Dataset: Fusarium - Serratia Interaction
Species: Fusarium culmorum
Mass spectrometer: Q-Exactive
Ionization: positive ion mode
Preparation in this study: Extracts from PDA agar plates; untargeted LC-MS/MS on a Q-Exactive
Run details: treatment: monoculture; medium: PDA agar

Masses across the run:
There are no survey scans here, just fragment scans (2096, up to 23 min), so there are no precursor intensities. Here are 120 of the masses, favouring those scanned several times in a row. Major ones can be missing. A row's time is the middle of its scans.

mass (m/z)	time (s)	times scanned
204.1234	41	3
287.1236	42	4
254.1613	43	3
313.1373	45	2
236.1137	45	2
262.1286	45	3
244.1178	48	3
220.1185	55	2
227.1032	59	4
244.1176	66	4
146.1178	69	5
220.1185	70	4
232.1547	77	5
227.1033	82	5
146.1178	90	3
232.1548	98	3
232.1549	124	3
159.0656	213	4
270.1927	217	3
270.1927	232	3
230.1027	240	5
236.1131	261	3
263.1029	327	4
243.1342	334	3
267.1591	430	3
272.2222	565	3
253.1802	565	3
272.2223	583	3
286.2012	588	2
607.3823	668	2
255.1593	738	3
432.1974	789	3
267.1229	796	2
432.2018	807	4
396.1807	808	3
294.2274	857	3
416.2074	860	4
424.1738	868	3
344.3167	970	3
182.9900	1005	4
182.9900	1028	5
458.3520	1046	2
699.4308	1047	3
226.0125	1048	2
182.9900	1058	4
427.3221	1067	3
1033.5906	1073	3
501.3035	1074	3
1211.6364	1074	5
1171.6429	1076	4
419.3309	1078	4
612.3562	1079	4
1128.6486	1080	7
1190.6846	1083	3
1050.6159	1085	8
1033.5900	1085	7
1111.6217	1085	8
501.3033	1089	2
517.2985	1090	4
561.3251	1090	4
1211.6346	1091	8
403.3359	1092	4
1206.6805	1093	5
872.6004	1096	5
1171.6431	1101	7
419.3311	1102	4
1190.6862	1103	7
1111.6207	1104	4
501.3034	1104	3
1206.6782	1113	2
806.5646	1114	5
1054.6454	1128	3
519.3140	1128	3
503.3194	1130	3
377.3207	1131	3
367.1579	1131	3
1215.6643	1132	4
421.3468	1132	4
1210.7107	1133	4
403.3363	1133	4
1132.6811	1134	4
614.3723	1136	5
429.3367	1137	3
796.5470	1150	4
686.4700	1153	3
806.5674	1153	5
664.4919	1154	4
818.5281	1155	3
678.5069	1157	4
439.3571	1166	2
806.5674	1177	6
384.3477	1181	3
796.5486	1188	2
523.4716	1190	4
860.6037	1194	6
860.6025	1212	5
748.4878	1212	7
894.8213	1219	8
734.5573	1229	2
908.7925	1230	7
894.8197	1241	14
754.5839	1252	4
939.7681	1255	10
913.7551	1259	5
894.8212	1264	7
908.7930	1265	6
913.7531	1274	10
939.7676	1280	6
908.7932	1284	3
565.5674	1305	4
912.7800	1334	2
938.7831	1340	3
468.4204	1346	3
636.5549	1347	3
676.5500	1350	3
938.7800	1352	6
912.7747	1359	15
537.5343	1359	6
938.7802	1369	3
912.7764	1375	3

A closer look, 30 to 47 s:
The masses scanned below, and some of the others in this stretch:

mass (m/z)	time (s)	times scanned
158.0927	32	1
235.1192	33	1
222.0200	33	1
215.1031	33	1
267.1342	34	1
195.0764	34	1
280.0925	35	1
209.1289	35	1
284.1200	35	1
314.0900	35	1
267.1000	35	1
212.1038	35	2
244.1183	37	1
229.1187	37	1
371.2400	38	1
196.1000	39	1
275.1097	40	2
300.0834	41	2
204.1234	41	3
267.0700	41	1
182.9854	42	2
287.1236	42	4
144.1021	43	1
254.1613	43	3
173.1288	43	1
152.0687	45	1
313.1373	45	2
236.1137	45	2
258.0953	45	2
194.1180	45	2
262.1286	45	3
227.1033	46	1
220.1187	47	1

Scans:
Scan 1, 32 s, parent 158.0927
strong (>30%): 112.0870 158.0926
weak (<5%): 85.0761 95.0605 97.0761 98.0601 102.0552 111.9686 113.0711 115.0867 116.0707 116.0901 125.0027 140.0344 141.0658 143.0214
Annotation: Likely formula C6H11N3O2 ([M+H]+, ion C6H12N3O2+).
Annotated peaks: 158.0926 precursor | 141.0658 C6H9N2O2+ (loss of NH3) | 116.0707 C5H10NO2+ (loss of CH2N2) | 115.0867 C5H11N2O+ (loss of HNCO) | 113.0711 C5H9N2O+ (loss of CH3NO) | 112.0870 C5H10N3+ (loss of CH2O2) | 98.0601 C5H8NO+ (loss of CH4N2O)

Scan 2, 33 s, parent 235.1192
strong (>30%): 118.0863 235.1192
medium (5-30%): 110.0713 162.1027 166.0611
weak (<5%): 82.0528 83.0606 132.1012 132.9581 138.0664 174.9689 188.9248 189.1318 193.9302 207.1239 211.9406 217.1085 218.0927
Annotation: Composition C11H15N4O2+; not identified further. Class: Carboxylic acids and derivatives.
Annotated peaks: 235.1192 precursor | 217.1085 C11H13N4O+ (loss of H2O) | 207.1239 C10H15N4O+ (loss of CO) | 166.0611 C7H8N3O2+ (loss of C4H7N) | 162.1027 C9H12N3+ (loss of C2H3NO2) | 118.0863 C5H12NO2+ | 110.0713 C5H8N3+

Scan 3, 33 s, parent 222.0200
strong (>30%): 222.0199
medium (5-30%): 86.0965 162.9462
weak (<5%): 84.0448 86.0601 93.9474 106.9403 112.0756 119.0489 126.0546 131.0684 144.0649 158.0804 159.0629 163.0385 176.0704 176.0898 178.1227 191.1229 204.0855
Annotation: Tentative composition C5H13KNO4S+. This ion alone may not settle the call.
Annotated peaks: 222.0199 precursor | 162.9462 C2H4KO4S+ (loss of C3H9N) | 86.0965 C5H12N+ | 86.0601 C4H8NO+ | 84.0448 C4H6NO+

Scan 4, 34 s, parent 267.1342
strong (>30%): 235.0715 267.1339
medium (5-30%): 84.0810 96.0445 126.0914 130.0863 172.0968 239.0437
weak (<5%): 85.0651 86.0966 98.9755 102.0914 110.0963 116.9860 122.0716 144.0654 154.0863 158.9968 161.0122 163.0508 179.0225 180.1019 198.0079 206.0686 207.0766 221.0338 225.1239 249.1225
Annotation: Tentative composition C13H19N2O4+. A better scan would help confirm this.

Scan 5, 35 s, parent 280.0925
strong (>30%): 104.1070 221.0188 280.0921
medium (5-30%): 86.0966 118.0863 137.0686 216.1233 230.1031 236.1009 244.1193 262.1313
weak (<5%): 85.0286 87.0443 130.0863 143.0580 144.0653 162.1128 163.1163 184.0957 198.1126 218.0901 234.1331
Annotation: C8H20NO6P, seen as [M+Na]+; assigned to Glycero-3-phosphocholine, C[N+](C)(C)CCOP(=O)([O-])OCC(O)CO. Class: Glycerophospholipids.
Ranked candidates for C8H20NO6P [M+Na]+: Glycero-3-phosphocholine, C[N+](C)(C)CCOP(=O)([O-])OCC(O)CO, p=0.92 | other, p=0.08
Annotated peaks: 280.0921 precursor | 221.0188 C5H11NaO6P+ (loss of C3H9N) | 118.0863 C5H12NO2+ | 104.1070 C5H14NO+ choline | 86.0966 C5H12N+

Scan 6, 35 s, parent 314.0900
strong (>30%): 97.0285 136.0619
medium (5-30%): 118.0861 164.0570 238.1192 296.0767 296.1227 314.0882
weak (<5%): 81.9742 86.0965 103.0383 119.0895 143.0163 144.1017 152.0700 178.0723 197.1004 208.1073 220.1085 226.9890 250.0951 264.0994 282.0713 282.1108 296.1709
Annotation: [M+H]+ of C11H15N5O4S; best candidate, uncertain: 5'-Deoxy-5'-(methylsulfinyl)adenosine, C[S+]([O-])CC1OC(n2cnc3c(N)ncnc32)C(O)C1O. Class: 5'-deoxyribonucleosides.
Ranked candidates for C11H15N5O4S [M+H]+: 5'-Deoxy-5'-(methylsulfinyl)adenosine, C[S+]([O-])CC1OC(n2cnc3c(N)ncnc32)C(O)C1O, p=0.70 | other, p=0.30
Annotated peaks: 238.1192 C11H16N3O3+ (loss of N2OS) | 208.1073 C10H14N3O2+ | 164.0570 C6H6N5O+ | 136.0619 C5H6N5+ | 118.0861 C5H12NO2+ | 97.0285 C5H5O2+

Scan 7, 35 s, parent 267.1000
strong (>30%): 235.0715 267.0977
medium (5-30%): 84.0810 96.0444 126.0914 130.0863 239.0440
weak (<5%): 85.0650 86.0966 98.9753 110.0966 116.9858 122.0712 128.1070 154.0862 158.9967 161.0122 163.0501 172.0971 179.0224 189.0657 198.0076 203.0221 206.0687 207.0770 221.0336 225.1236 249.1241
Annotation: Tentative composition C12H15N2O5+.
Annotated peaks: 267.0977 precursor | 235.0715 C11H11N2O4+ (loss of CH4O) | 130.0863 C6H12NO2+ | 126.0914 C7H12NO+ | 96.0444 C5H6NO+ | 84.0810 C5H10N+

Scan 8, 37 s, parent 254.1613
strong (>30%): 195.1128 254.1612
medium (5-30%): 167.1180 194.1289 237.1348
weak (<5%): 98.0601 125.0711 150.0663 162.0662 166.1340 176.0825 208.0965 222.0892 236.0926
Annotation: Composition C11H20N5O2+; not identified further. Class: Carboxylic acids and derivatives.
Annotated peaks: 254.1612 precursor | 237.1348 C11H17N4O2+ (loss of NH3) | 195.1128 C10H15N2O2+ (loss of CH5N3) | 194.1289 C10H16N3O+ (loss of CH4N2O) | 167.1180 C9H15N2O+ (loss of C2H5N3O)

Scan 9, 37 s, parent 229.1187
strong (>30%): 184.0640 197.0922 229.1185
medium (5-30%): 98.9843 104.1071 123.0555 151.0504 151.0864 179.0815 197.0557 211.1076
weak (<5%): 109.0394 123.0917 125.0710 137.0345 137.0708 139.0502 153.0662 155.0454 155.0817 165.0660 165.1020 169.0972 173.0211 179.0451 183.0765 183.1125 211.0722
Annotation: Likely formula C10H16N2O4 ([M+H]+, ion C10H17N2O4+).
Annotated peaks: 229.1185 precursor | 211.1076 C10H15N2O3+ (loss of H2O) | 197.0922 C9H13N2O3+ (loss of CH4O) | 179.0815 C9H11N2O2+ | 165.0660 C8H9N2O2+ | 151.0864 C8H11N2O+ (loss of C2H6O3) | 151.0504 C7H7N2O2+ | 123.0917 C7H11N2+ | 123.0555 C6H7N2O+ | 104.1071 C5H14NO+

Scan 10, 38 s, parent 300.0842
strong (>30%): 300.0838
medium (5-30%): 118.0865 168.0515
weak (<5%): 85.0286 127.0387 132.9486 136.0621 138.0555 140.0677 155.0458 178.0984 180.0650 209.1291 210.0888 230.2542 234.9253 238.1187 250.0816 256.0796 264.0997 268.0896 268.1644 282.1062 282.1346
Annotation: Small ions: 138.0555 C7H8NO2+, 118.0865 C5H12NO2+, 85.0286 C4H5O2+.

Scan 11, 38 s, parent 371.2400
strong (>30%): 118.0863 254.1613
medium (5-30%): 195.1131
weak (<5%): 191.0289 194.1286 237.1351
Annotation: Small ions: 118.0863 C5H12NO2+.

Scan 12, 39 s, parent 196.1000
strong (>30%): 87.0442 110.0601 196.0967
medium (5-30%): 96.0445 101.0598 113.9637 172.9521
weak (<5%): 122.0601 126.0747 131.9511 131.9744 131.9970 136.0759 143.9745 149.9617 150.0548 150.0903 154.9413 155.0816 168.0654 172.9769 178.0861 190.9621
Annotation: Likely formula C10H13NO3 ([M+H]+, ion C10H14NO3+).
Annotated peaks: 196.0967 precursor | 110.0601 C6H8NO+ (loss of C4H6O2) | 101.0598 C5H9O2+ (loss of C5H5NO) | 96.0445 C5H6NO+ | 87.0442 C4H7O2+

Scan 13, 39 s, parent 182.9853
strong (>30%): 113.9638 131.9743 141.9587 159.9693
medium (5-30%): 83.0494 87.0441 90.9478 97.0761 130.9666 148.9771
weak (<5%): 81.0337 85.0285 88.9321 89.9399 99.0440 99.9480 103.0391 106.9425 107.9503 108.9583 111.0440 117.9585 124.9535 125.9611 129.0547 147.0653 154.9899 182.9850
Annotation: Reads as inorganic or metal-containing ion.

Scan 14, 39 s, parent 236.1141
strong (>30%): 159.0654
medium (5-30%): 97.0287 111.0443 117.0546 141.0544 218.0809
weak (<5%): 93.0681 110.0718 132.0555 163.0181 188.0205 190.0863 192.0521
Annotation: Likely triacetin, CC(=O)OCC(COC(C)=O)OC(C)=O (C9H14O6, [M+NH4]+).
Ranked candidates for C9H14O6 [M+NH4]+: triacetin, CC(=O)OCC(COC(C)=O)OC(C)=O, p=0.76 | 1,1-diacetyloxypropan-2-yl acetate, CC(=O)OC(C)C(OC(C)=O)OC(C)=O, p=0.04 | other, p=0.20
Annotated peaks: 159.0654 C7H11O4+ (loss of C2H7NO2) | 141.0544 C7H9O3+ | 117.0546 C5H9O3+ | 111.0443 C6H7O2+ | 97.0287 C5H5O2+

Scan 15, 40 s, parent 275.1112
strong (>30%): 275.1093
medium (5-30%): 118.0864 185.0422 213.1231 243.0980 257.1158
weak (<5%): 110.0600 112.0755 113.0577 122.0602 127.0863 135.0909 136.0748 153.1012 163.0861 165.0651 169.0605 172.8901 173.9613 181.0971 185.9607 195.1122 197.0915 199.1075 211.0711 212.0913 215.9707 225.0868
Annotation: Tentative composition C10H20NaO7+. A better scan would help confirm this.

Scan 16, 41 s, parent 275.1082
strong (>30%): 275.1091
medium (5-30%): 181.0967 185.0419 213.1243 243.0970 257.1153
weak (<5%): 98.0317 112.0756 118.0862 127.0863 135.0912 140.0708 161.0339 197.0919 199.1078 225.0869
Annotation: No annotation.

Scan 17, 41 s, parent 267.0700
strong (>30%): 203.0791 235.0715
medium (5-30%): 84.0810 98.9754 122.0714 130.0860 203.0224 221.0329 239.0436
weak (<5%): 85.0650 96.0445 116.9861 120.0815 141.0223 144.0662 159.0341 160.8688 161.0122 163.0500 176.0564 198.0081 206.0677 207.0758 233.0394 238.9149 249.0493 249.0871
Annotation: No annotation.

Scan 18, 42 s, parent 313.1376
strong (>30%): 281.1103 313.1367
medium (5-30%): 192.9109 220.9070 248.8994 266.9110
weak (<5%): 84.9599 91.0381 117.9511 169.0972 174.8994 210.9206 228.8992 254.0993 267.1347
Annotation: Tentative composition C12H22N2NaO6+. This ion alone may not settle the call.
Annotated peaks: 313.1367 precursor | 281.1103 C11H18N2NaO5+ (loss of CH4O) | 254.0993 C10H17NNaO5+ (loss of C2H5NO) | 169.0972 C8H13N2O2+

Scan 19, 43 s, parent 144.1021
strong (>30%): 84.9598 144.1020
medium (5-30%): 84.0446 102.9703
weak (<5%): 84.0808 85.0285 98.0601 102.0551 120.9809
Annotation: Composition C7H14NO2+; not identified further.

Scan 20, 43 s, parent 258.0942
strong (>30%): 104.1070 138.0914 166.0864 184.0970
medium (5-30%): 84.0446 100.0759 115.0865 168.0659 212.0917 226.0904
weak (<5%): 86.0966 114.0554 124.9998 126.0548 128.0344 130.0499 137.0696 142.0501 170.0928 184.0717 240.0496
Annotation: Small ions: 115.0865 C5H11N2O+, 104.1070 C5H14NO+, 100.0759 C5H10NO+, 84.0446 C4H6NO+. Often a marker: 104.1070 (choline); isomers are possible.

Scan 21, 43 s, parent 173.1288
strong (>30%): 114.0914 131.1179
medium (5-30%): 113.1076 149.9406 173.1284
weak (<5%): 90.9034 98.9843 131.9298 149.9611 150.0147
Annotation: Likely N-(4-acetamidobutyl)acetamide, CC(=O)NCCCCNC(C)=O (C8H16N2O2, [M+H]+). Class: Carboxylic acids and derivatives.
Ranked candidates for C8H16N2O2 [M+H]+: N-(4-acetamidobutyl)acetamide, CC(=O)NCCCCNC(C)=O, p=0.76 | other, p=0.24
Annotated peaks: 173.1284 precursor | 131.1179 C6H15N2O+ (loss of C2H2O) | 114.0914 C6H12NO+ (loss of C2H5NO) | 113.1076 C6H13N2+ (loss of C2H4O2)

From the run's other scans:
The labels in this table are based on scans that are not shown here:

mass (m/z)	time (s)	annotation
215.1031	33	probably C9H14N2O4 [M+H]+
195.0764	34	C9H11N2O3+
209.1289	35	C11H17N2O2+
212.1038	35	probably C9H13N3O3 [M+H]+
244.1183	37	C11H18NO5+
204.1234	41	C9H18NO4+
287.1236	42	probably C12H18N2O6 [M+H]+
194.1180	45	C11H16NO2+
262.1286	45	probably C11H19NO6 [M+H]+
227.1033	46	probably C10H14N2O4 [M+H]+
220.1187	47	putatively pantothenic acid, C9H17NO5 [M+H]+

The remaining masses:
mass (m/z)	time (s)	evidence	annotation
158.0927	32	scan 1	probably C6H11N3O2 [M+H]+
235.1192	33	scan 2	C11H15N4O2+
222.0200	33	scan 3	tentatively C5H13KNO4S+
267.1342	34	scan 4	tentatively C13H19N2O4+
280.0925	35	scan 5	Glycero-3-phosphocholine, C8H20NO6P [M+Na]+
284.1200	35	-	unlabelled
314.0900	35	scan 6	tentatively 5'-Deoxy-5'-(methylsulfinyl)adenosine, C11H15N5O4S [M+H]+
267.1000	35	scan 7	tentatively C12H15N2O5+
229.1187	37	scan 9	probably C10H16N2O4 [M+H]+
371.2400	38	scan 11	unlabelled
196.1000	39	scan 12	probably C10H13NO3 [M+H]+
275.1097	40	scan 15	tentatively C10H20NaO7+
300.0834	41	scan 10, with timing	probably [M+K]+ of the molecule that gives 262.1286 (C11H19NO6)
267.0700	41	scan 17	unlabelled
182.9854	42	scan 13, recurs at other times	probably an inorganic or metal-containing ion (perhaps background, or a peak's tail)
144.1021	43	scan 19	probably C7H14NO2+
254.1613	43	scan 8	C11H20N5O2+
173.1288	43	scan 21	likely N-(4-acetamidobutyl)acetamide, C8H16N2O2 [M+H]+
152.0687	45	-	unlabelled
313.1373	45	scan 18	tentatively C12H22N2NaO6+
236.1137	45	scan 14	likely triacetin, C9H14O6 [M+NH4]+
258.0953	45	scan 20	unlabelled

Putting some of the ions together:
- At 45 s, 2 masses probably come from one molecule, C11H19NO6: 262.1286 [M+H]+ and 300.0834 [M+K]+.